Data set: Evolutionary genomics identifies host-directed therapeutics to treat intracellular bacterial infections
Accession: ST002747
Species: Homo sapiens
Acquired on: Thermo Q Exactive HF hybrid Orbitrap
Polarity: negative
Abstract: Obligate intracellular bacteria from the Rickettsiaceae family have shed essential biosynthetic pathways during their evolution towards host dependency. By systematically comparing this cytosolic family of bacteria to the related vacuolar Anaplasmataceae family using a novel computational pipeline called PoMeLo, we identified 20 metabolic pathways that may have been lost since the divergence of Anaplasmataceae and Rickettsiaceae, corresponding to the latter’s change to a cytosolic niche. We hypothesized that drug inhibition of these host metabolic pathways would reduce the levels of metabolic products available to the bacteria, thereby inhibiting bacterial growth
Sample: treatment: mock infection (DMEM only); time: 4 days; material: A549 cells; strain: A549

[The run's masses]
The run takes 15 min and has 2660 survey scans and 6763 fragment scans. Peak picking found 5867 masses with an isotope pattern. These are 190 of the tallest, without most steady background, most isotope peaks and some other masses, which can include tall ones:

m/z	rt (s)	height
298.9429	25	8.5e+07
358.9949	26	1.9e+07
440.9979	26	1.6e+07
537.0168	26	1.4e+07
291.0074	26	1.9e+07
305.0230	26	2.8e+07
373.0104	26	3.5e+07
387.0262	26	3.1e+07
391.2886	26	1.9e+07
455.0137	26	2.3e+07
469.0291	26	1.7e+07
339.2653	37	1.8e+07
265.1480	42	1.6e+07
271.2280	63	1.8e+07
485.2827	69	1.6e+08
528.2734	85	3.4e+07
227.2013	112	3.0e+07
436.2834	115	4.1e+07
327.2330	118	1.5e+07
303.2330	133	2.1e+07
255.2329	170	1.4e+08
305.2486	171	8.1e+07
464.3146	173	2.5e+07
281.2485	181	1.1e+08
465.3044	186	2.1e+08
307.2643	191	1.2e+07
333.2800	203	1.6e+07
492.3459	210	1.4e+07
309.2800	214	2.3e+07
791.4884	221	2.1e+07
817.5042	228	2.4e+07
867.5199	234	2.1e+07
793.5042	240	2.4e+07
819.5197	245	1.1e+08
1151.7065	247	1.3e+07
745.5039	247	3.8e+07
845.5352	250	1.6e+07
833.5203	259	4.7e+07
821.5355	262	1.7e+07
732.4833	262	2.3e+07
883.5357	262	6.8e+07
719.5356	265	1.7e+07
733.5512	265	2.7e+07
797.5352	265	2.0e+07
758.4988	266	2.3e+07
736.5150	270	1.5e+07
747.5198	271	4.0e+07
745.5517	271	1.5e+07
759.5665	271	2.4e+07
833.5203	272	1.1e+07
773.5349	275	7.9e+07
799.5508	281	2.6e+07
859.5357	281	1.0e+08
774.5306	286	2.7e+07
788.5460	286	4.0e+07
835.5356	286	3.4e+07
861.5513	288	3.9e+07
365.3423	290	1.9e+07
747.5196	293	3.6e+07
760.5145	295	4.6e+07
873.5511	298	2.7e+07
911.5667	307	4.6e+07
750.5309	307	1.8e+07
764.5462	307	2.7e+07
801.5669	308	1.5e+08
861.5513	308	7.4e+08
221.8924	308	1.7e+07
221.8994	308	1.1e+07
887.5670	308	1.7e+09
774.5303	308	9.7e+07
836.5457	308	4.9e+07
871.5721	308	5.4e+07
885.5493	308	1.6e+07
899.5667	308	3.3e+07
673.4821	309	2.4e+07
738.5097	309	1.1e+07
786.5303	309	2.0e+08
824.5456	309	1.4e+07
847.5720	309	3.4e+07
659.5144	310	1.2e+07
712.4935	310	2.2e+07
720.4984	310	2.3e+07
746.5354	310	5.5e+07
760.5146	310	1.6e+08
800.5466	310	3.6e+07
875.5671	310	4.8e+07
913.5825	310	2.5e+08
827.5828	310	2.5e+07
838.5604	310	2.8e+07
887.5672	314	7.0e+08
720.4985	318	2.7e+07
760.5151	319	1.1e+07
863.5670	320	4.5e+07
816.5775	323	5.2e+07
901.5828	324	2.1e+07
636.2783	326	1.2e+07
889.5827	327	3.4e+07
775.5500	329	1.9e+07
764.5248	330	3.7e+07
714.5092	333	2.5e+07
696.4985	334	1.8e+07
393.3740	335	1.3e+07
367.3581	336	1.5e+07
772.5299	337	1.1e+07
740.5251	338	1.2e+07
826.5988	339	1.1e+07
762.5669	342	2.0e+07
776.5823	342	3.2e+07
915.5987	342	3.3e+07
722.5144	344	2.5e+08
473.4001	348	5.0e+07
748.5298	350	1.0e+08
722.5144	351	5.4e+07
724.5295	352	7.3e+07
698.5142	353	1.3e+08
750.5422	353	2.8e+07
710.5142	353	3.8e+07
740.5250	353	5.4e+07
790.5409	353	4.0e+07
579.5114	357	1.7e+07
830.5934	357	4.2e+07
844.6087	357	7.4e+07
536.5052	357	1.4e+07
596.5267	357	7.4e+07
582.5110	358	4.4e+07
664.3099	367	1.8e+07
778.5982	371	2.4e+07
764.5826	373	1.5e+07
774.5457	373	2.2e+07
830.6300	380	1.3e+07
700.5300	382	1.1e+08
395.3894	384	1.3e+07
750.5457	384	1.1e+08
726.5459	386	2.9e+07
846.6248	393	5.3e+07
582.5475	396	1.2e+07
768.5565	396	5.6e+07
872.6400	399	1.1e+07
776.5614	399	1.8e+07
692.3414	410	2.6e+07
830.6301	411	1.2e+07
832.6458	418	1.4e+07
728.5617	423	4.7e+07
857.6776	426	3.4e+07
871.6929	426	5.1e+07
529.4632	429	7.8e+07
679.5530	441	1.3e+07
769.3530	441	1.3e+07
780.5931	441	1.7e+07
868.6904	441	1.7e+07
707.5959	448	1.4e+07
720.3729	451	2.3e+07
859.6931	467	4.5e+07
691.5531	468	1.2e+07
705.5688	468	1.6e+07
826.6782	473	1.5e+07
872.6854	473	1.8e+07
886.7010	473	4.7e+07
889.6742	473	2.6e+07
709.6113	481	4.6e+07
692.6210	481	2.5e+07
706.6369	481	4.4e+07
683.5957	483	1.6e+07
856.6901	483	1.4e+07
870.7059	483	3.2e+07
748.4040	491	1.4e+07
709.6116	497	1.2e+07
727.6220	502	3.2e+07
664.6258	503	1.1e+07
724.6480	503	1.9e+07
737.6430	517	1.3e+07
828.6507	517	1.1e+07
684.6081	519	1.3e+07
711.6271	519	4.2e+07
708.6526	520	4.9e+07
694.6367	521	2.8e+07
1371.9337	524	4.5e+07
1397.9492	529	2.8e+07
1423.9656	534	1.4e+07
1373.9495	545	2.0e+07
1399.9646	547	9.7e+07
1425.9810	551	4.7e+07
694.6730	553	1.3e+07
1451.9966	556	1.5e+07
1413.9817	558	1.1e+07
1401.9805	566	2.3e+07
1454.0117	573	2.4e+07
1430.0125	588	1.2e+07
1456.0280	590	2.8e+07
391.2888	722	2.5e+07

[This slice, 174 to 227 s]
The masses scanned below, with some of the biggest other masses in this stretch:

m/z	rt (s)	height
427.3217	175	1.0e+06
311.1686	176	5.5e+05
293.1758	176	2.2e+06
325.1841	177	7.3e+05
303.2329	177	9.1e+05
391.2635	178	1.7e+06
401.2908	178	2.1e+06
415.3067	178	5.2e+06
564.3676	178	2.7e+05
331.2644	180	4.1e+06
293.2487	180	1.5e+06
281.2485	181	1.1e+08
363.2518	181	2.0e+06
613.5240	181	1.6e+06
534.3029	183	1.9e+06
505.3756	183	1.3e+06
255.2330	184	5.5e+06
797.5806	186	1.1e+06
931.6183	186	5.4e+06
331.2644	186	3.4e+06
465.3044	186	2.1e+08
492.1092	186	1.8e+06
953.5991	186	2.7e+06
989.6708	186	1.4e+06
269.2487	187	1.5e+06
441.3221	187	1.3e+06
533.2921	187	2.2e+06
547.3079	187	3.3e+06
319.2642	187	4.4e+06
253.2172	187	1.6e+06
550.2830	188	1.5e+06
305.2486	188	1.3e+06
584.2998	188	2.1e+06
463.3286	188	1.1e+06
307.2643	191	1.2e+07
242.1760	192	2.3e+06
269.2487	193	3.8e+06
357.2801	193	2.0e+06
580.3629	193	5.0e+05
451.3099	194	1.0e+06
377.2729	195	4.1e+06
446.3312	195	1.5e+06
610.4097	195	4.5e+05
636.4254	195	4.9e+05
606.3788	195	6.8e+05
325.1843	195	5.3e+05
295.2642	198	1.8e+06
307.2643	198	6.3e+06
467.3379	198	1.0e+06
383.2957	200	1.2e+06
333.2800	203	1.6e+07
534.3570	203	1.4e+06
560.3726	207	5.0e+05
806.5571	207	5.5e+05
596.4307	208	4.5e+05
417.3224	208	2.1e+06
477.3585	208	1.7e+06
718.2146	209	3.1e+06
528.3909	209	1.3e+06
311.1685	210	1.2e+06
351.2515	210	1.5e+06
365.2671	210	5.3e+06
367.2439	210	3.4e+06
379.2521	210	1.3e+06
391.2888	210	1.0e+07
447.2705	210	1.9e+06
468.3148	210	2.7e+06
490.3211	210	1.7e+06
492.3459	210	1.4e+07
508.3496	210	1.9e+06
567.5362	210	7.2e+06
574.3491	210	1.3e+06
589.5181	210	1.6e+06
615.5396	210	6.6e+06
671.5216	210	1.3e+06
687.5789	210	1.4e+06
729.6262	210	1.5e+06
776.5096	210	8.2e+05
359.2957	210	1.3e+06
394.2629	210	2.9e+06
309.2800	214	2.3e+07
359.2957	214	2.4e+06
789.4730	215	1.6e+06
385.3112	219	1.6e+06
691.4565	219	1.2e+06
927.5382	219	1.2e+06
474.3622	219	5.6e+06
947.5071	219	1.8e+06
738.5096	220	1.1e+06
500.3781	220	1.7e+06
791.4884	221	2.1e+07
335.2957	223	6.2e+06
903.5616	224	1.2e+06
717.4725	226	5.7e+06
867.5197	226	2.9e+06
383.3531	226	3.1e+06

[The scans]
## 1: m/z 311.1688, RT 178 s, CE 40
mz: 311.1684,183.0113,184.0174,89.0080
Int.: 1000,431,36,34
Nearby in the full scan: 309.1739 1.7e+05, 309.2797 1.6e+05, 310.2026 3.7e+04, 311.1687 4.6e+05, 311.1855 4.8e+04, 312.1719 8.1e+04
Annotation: [M-H]- of C17H28O3S; probably C11-LAS, CCCCCCC(CCCC)c1ccc(S(=O)(=O)O)cc1 or a near isomer.
Assigned peaks: m/z 183.0113 C8H7O3S-; m/z 311.1684 precursor

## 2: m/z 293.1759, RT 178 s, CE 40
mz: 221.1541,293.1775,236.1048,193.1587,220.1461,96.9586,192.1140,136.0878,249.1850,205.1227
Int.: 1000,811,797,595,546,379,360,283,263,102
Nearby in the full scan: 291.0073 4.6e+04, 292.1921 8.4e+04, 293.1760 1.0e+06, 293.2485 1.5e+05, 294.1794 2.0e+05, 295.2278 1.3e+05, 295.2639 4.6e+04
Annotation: Mass differences fit CO2 to 249.1850.

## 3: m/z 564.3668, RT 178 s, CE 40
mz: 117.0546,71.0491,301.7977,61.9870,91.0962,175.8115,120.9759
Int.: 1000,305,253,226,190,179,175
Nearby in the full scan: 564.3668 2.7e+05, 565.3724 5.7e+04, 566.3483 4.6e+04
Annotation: Ranked ion formulas (unconfirmed): C30H50N3O7-, score 0.16.

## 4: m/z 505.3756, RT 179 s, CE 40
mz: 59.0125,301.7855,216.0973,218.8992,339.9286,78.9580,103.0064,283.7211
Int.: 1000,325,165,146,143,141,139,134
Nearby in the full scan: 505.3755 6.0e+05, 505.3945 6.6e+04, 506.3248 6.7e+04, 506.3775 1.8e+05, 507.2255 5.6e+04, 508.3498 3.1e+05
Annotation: Ion formula probably C27H53O8-. Much of the strong signal is not assigned to this ion.

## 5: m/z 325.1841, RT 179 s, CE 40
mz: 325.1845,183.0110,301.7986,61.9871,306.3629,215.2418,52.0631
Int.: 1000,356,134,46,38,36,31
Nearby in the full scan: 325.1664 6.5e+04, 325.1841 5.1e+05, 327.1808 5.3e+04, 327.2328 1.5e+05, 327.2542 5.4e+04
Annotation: Ion formula probably C18H29O3S-. A better scan would help confirm this.
Assigned peaks: m/z 183.0110 C8H7O3S-; m/z 325.1845 precursor

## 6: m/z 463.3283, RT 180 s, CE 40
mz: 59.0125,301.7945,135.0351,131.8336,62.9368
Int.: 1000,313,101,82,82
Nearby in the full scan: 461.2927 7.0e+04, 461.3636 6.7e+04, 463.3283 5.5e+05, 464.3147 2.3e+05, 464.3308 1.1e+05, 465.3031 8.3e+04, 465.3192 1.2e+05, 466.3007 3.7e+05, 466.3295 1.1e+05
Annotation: Ion formula probably C24H47O8-.

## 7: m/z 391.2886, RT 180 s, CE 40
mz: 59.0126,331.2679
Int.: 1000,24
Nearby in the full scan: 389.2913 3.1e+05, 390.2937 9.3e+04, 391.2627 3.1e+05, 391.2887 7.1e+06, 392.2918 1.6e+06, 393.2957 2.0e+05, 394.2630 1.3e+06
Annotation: Ion formula probably C21H41O6-. What was isolated is the M+2 isotope of that ion.

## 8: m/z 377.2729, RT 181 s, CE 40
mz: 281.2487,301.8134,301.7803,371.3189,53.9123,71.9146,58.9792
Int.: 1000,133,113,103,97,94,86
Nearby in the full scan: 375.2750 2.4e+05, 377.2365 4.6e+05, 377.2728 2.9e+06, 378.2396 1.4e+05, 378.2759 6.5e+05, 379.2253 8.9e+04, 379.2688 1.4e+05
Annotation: Ranked ion formulas (unconfirmed): C20H41O4S-, score 0.17.

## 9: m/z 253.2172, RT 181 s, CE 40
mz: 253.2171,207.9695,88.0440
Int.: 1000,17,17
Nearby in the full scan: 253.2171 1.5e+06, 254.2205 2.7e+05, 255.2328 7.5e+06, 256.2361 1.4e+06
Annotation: Ion formula probably C16H29O2-. A better scan would help confirm this.

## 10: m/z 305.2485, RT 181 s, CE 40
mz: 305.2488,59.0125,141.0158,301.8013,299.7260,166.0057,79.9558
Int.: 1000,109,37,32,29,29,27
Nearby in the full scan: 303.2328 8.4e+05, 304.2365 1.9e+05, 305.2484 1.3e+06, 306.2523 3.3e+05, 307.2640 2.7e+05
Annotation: Ion formula C20H33O2-; adduct and structure open. A better scan would help confirm this.

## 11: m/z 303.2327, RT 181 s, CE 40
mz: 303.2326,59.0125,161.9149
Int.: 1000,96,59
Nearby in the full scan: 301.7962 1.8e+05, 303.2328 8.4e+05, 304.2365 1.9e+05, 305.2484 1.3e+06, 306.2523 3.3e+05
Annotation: Ion formula C20H31O2-; adduct and structure open. A better scan would help confirm this.

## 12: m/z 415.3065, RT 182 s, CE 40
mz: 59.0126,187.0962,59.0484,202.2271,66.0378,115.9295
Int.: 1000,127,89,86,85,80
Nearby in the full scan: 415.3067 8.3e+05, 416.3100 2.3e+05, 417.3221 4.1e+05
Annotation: Ion formula probably C23H43O6-. A better scan would help confirm this.

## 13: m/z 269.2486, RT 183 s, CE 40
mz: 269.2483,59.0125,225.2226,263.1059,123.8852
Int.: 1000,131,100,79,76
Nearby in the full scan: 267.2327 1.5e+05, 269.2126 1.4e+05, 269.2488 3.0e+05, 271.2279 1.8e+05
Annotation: Ion formula probably C17H33O2-. A better scan would help confirm this.

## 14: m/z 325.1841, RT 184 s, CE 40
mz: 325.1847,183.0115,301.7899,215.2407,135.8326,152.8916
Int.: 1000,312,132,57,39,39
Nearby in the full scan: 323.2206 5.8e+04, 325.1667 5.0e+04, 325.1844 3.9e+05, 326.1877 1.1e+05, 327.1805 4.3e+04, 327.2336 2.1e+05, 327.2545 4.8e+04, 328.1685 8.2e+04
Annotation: Likely formula C18H30O3S ([M-H]-, ion C18H29O3S-). Likely class: Benzene and substituted derivatives. A better scan would help confirm this.
Assigned peaks: m/z 183.0115 C8H7O3S-; m/z 325.1847 precursor
Ranked candidates for C18H30O3S [M-H]-: Dodecylbenzenesulfonic acid, CCCCCCCCCCCCc1ccc(S(=O)(=O)O)cc1, p=0.26; 4-dodecan-3-ylbenzenesulfonic acid, CCCCCCCCCC(CC)c1ccc(S(=O)(=O)O)cc1, p=0.07; 2-dodecylbenzenesulfonic acid, CCCCCCCCCCCCc1ccccc1S(=O)(=O)O, p=0.05; 3-dodecylbenzenesulfonic acid, CCCCCCCCCCCCc1cccc(S(=O)(=O)O)c1, p=0.03; something else, p=0.59

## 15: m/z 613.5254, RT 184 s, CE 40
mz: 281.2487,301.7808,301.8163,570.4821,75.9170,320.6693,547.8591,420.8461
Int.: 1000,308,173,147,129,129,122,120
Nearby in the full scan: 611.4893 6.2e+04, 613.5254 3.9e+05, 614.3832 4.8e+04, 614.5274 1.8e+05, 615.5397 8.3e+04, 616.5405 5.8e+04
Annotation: Likely inorganic or metal-containing ion.

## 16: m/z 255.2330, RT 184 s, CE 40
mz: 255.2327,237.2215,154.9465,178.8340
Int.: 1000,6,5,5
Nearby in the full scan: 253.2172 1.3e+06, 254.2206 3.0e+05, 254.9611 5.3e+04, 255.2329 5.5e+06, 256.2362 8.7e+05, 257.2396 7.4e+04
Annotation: Ion formula probably C16H31O2-. A better scan would help confirm this.

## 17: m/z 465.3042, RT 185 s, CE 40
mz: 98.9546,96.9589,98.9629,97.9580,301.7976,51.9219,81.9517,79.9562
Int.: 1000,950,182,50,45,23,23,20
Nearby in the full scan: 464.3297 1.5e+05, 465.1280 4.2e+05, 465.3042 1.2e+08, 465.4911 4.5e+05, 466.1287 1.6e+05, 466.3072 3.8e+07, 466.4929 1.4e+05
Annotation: Ion formula probably C27H45O4S-. Much of the strong signal is not assigned to this ion.

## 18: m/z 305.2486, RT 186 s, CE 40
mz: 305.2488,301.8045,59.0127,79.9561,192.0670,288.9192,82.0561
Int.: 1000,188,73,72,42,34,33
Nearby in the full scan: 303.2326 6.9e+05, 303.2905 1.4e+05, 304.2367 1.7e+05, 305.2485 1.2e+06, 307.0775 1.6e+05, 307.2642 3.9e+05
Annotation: Ion formula C20H33O2-; adduct and structure open. A better scan would help confirm this.

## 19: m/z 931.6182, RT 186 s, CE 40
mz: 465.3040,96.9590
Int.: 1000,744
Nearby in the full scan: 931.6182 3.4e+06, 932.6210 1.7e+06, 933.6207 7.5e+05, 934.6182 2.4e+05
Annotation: Elutes with scan 17, and together they fit one molecule, C27H46O4S, as [M-H]- there and [2M-H]- here. So this ion is probably C54H91O8S2-.
Assigned peaks: m/z 465.3040 C27H45O4S-

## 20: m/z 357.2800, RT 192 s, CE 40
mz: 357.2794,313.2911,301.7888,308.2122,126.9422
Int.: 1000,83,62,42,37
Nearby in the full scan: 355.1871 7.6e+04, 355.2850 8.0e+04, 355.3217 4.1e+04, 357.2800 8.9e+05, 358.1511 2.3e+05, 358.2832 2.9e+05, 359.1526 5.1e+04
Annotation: Ion formula C24H37O2-; adduct and structure open. A better scan would help confirm this.

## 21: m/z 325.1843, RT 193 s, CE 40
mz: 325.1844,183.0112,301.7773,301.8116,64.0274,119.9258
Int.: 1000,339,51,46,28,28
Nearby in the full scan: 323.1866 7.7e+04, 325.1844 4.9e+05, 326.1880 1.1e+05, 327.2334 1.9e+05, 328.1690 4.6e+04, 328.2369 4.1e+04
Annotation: [M-H]- of C18H30O3S; a weak lead is Dodecylbenzenesulfonic acid, CCCCCCCCCCCCc1ccc(S(=O)(=O)O)cc1 or something close to it. A better scan would help confirm this.
Assigned peaks: m/z 183.0112 C8H7O3S-; m/z 325.1844 precursor

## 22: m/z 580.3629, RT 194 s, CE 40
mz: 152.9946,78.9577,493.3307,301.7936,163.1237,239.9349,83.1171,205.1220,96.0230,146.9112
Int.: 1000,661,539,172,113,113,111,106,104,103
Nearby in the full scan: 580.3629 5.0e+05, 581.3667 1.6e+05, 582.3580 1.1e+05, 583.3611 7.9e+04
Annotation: Ion formula C28H55NO9P-; adduct and structure open.

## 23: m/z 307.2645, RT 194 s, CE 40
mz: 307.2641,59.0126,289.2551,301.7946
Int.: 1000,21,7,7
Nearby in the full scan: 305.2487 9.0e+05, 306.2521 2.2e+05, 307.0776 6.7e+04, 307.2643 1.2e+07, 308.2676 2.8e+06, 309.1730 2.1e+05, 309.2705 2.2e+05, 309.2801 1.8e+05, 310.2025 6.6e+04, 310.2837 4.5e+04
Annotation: Ion formula C20H35O2-; adduct and structure open. A better scan would help confirm this.

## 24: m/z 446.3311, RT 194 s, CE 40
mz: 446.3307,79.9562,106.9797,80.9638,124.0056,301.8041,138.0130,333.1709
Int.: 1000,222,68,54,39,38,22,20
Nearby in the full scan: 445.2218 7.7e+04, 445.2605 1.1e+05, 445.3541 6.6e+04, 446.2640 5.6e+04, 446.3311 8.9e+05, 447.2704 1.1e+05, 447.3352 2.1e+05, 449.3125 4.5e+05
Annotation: Ion formula probably C24H48NO4S-. A better scan would help confirm this.

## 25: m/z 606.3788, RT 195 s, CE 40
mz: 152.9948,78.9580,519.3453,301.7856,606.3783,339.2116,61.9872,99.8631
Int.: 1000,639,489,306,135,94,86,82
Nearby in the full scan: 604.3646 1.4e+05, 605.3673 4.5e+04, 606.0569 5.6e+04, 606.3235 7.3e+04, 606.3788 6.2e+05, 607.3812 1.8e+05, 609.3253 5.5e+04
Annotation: Tentatively the lipid LPE 24:2 (C29H56NO7P, [M+HCOO]-). This ion alone may not settle the call.
Assigned peaks: m/z 78.9580 O3P-; m/z 152.9948 C3H6O5P-; m/z 519.3453 C27H52O7P- loss of C3H5NO2; m/z 606.3783 precursor

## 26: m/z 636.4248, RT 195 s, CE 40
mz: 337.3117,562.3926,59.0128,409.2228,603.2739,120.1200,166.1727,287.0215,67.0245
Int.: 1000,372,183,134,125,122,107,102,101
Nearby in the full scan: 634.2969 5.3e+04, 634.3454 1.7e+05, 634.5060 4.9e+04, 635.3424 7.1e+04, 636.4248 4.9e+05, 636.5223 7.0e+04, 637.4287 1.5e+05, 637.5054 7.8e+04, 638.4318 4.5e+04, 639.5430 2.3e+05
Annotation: Probably LPC 22:1, C30H60NO7P, as [M+CH3COO]-. A better scan would help confirm this.
Assigned peaks: m/z 337.3117 C22H41O2-

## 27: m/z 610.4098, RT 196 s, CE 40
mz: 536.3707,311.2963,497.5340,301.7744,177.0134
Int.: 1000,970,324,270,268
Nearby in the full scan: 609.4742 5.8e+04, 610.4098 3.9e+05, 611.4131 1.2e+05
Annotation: Probably LPC 20:0, C28H58NO7P, as [M+CH3COO]-.

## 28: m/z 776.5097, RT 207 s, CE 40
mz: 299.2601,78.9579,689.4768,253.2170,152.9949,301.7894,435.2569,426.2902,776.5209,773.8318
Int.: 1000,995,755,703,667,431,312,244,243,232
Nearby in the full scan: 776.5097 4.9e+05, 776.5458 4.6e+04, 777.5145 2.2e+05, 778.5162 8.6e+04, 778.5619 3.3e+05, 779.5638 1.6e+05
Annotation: Ion formula C40H75NO11P-; adduct and structure open.

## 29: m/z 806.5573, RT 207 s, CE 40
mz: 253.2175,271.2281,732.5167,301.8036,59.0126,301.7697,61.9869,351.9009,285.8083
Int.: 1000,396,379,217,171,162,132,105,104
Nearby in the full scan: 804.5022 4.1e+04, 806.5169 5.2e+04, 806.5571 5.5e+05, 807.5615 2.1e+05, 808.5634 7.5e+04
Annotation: Ion formula probably C42H81NO11P-.
Assigned peaks: m/z 253.2175 C16H29O2-; m/z 271.2281 C16H31O3-; m/z 732.5167 C39H75NO9P- loss of C3H6O2

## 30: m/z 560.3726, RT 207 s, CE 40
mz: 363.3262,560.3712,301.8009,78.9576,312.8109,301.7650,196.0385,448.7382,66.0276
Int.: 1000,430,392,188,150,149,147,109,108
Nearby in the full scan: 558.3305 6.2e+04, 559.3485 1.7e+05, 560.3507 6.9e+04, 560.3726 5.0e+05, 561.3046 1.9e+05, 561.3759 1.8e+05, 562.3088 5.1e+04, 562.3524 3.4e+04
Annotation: lysophosphatidylethanolamine; LPE 24:2; C29H56NO7P; [M-H]-.
Assigned peaks: m/z 196.0385 C5H11NO5P-; m/z 363.3262 C24H43O2-; m/z 560.3712 precursor

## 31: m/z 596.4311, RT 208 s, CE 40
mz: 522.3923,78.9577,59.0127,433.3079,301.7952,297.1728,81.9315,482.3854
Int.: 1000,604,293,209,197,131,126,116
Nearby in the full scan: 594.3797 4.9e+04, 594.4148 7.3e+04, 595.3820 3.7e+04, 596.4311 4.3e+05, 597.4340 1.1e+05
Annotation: Likely formula C28H60NO6P ([M+CH3COO]-, ion C30H63NO8P-).

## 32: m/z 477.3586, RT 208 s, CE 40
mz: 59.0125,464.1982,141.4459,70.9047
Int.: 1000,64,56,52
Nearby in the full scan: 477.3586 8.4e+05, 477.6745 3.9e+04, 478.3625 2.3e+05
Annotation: Ion formula probably C29H49O5-. A better scan would help confirm this.

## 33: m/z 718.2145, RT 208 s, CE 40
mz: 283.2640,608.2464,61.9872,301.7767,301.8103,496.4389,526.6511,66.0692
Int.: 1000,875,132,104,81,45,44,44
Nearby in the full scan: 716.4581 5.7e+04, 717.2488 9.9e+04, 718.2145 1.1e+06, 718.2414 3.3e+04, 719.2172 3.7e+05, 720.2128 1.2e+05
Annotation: Ranked ion formulas (unconfirmed): C29H40N3O16S-, score 0.51.

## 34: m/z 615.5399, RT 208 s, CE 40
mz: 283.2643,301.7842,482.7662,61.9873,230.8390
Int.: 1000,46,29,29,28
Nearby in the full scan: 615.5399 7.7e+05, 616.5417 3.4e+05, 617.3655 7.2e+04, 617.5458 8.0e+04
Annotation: Ranked ion formulas (unconfirmed): C37H75O4S-, score 0.09.

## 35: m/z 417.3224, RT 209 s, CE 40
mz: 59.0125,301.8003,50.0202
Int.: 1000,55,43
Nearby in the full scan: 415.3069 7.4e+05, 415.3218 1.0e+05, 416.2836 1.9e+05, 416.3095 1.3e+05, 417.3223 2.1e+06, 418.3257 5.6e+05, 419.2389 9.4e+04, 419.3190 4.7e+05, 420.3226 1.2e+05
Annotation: Ion formula probably C23H45O6-. This ion alone may not settle the call.

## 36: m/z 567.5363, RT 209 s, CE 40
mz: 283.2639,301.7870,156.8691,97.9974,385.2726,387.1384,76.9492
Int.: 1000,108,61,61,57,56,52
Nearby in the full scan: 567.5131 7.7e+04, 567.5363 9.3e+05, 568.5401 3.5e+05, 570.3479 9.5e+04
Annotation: Ion formula C36H71O4-; adduct and structure open.
Assigned peaks: m/z 283.2639 C18H35O2-

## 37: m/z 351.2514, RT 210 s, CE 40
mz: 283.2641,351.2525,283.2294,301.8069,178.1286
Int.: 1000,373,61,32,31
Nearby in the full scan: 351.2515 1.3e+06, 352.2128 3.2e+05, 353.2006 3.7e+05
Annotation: Ion formula probably C19H36NaO4-. This ion alone may not settle the call.
Assigned peaks: m/z 283.2641 C18H35O2- loss of CHNaO2; m/z 351.2525 precursor

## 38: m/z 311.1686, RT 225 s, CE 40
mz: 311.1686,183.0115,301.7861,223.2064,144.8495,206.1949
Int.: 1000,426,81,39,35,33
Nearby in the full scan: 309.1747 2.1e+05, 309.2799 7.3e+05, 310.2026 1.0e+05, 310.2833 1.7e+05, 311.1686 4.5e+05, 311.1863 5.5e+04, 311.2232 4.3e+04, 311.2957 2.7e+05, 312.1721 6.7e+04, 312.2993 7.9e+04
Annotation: Likely formula C17H28O3S ([M-H]-, ion C17H27O3S-). Likely class: Benzene and substituted derivatives. A better scan would help confirm this.
Assigned peaks: m/z 183.0115 C8H7O3S-; m/z 223.2064 C15H27O- loss of C2O2S; m/z 311.1686 precursor
Ranked candidates for C17H28O3S [M-H]-: 4-undecan-3-ylbenzenesulfonic acid, CCCCCCCCC(CC)c1ccc(S(=O)(=O)O)cc1, p=0.12; 4-undecan-6-ylbenzenesulfonic acid, CCCCCC(CCCCC)c1ccc(S(=O)(=O)O)cc1, p=0.10; C11-LAS, CCCCCCC(CCCC)c1ccc(S(=O)(=O)O)cc1, p=0.06; 4-undecan-2-ylbenzenesulfonic acid, CCCCCCCCCC(C)c1ccc(S(=O)(=O)O)cc1, p=0.06; something else, p=0.66

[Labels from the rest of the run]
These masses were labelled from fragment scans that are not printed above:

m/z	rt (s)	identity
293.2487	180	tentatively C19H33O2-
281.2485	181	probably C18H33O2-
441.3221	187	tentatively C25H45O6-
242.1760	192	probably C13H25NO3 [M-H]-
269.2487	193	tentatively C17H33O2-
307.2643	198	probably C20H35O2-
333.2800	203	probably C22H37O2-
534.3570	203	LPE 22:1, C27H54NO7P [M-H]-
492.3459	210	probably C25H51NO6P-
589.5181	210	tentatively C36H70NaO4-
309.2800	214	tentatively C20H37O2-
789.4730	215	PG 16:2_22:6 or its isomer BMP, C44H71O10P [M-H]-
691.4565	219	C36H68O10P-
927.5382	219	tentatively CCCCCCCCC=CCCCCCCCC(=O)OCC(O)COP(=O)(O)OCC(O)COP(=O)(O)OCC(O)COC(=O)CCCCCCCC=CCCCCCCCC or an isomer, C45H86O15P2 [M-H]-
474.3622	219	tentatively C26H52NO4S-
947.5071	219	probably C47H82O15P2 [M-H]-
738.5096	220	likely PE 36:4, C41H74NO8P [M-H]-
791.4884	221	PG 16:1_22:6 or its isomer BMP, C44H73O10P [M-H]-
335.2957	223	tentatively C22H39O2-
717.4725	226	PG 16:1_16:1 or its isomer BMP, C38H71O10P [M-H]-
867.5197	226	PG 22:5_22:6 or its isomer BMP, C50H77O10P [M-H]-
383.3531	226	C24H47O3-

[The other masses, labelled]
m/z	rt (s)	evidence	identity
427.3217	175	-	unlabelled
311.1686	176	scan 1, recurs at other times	likely C11-LAS or an isomer, C17H28O3S [M-H]-, usually a lab contaminant (perhaps background, or a peak's tail)
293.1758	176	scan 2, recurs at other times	unlabelled (perhaps background, or a peak's tail)
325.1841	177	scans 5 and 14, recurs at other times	probably C18H30O3S [M-H]- (perhaps background, or a peak's tail)
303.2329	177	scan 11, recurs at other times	probably C20H31O2- (perhaps background, or a peak's tail)
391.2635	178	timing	probably [M+Cl]- of the molecule that gives 415.3067 (tentatively C21H40O4)
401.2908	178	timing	probably [M+HCOO]- of the molecule that gives 415.3067 (tentatively C21H40O4)
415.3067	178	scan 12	tentatively C23H43O6-, which with 401.2908 and 391.2635 fits [M+CH3COO]- of C21H40O4
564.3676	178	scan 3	unlabelled
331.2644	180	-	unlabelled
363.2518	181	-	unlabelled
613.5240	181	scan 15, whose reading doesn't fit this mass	unlabelled
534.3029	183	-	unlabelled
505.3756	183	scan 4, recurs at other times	tentatively C27H53O8- (the spectrum may be mixed) (perhaps background, or a peak's tail)
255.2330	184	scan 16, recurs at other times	tentatively C16H31O2- (perhaps background, or a peak's tail)
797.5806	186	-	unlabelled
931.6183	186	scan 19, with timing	probably [2M-H]- of the molecule that gives 465.3044 (tentatively C27H46O4S)
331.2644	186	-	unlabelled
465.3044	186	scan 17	tentatively C27H45O4S- (the spectrum may be mixed), which with 533.2921, 547.3079, 931.6183 and 953.5991 fits [M-H]- of C27H46O4S
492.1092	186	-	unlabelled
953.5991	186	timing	probably [2M+Na-2H]- of the molecule that gives 465.3044 (tentatively C27H46O4S)
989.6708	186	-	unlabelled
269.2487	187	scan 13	tentatively C17H33O2-
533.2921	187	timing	probably [M-H+HCOONa]- of the molecule that gives 465.3044 (tentatively C27H46O4S)
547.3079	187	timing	probably [M-H+CH3COONa]- of the molecule that gives 465.3044 (tentatively C27H46O4S)
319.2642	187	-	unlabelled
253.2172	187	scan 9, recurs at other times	tentatively C16H29O2- (perhaps background, or a peak's tail)
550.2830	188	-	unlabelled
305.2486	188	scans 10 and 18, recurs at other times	probably C20H33O2- (perhaps background, or a peak's tail)
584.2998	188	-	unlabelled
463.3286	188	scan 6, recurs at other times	tentatively C24H47O8- (perhaps background, or a peak's tail)
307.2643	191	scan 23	probably C20H35O2-
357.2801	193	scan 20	probably C24H37O2-
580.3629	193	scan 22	probably C28H55NO9P-
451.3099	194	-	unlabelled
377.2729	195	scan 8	unlabelled
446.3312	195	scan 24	tentatively C24H48NO4S-
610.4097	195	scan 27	likely LPC 20:0, C28H58NO7P [M+CH3COO]-
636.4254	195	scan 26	likely LPC 22:1, C30H60NO7P [M+CH3COO]-
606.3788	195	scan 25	tentatively LPE 24:2, C29H56NO7P [M+HCOO]-
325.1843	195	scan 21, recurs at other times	tentatively Dodecylbenzenesulfonic acid or an isomer, C18H30O3S [M-H]-, usually a lab contaminant (perhaps background, or a peak's tail)
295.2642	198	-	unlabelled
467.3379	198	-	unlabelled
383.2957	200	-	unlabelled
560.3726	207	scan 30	LPE 24:2, C29H56NO7P [M-H]-
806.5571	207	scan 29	tentatively C42H81NO11P-
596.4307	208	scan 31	probably C28H60NO6P [M+CH3COO]-
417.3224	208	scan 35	tentatively C23H45O6-
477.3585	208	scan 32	tentatively C29H49O5-
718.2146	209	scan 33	unlabelled
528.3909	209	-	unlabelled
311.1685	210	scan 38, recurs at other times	probably C17H28O3S [M-H]- (perhaps background, or a peak's tail)
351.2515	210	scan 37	tentatively C19H36NaO4-
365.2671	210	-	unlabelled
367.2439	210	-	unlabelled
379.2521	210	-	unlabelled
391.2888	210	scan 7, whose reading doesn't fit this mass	unlabelled
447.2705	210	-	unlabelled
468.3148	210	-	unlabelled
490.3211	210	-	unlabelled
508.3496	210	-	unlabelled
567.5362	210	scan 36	C36H71O4-
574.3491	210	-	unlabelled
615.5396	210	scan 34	unlabelled
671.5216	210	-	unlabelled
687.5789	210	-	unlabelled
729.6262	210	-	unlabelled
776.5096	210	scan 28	probably C40H75NO11P-
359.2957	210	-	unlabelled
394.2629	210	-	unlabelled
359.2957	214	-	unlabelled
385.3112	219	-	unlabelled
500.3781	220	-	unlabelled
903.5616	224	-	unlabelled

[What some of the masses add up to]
- At 178 s, 3 masses probably come from one molecule, C21H40O4: 415.3067 [M+CH3COO]-, 401.2908 [M+HCOO]- and 391.2635 [M+Cl]-.
- At 186 s, 5 masses probably come from one molecule, C27H46O4S: 465.3044 [M-H]-, 533.2921 [M-H+HCOONa]-, 547.3079 [M-H+CH3COONa]-, 931.6183 [2M-H]- and 953.5991 [2M+Na-2H]-.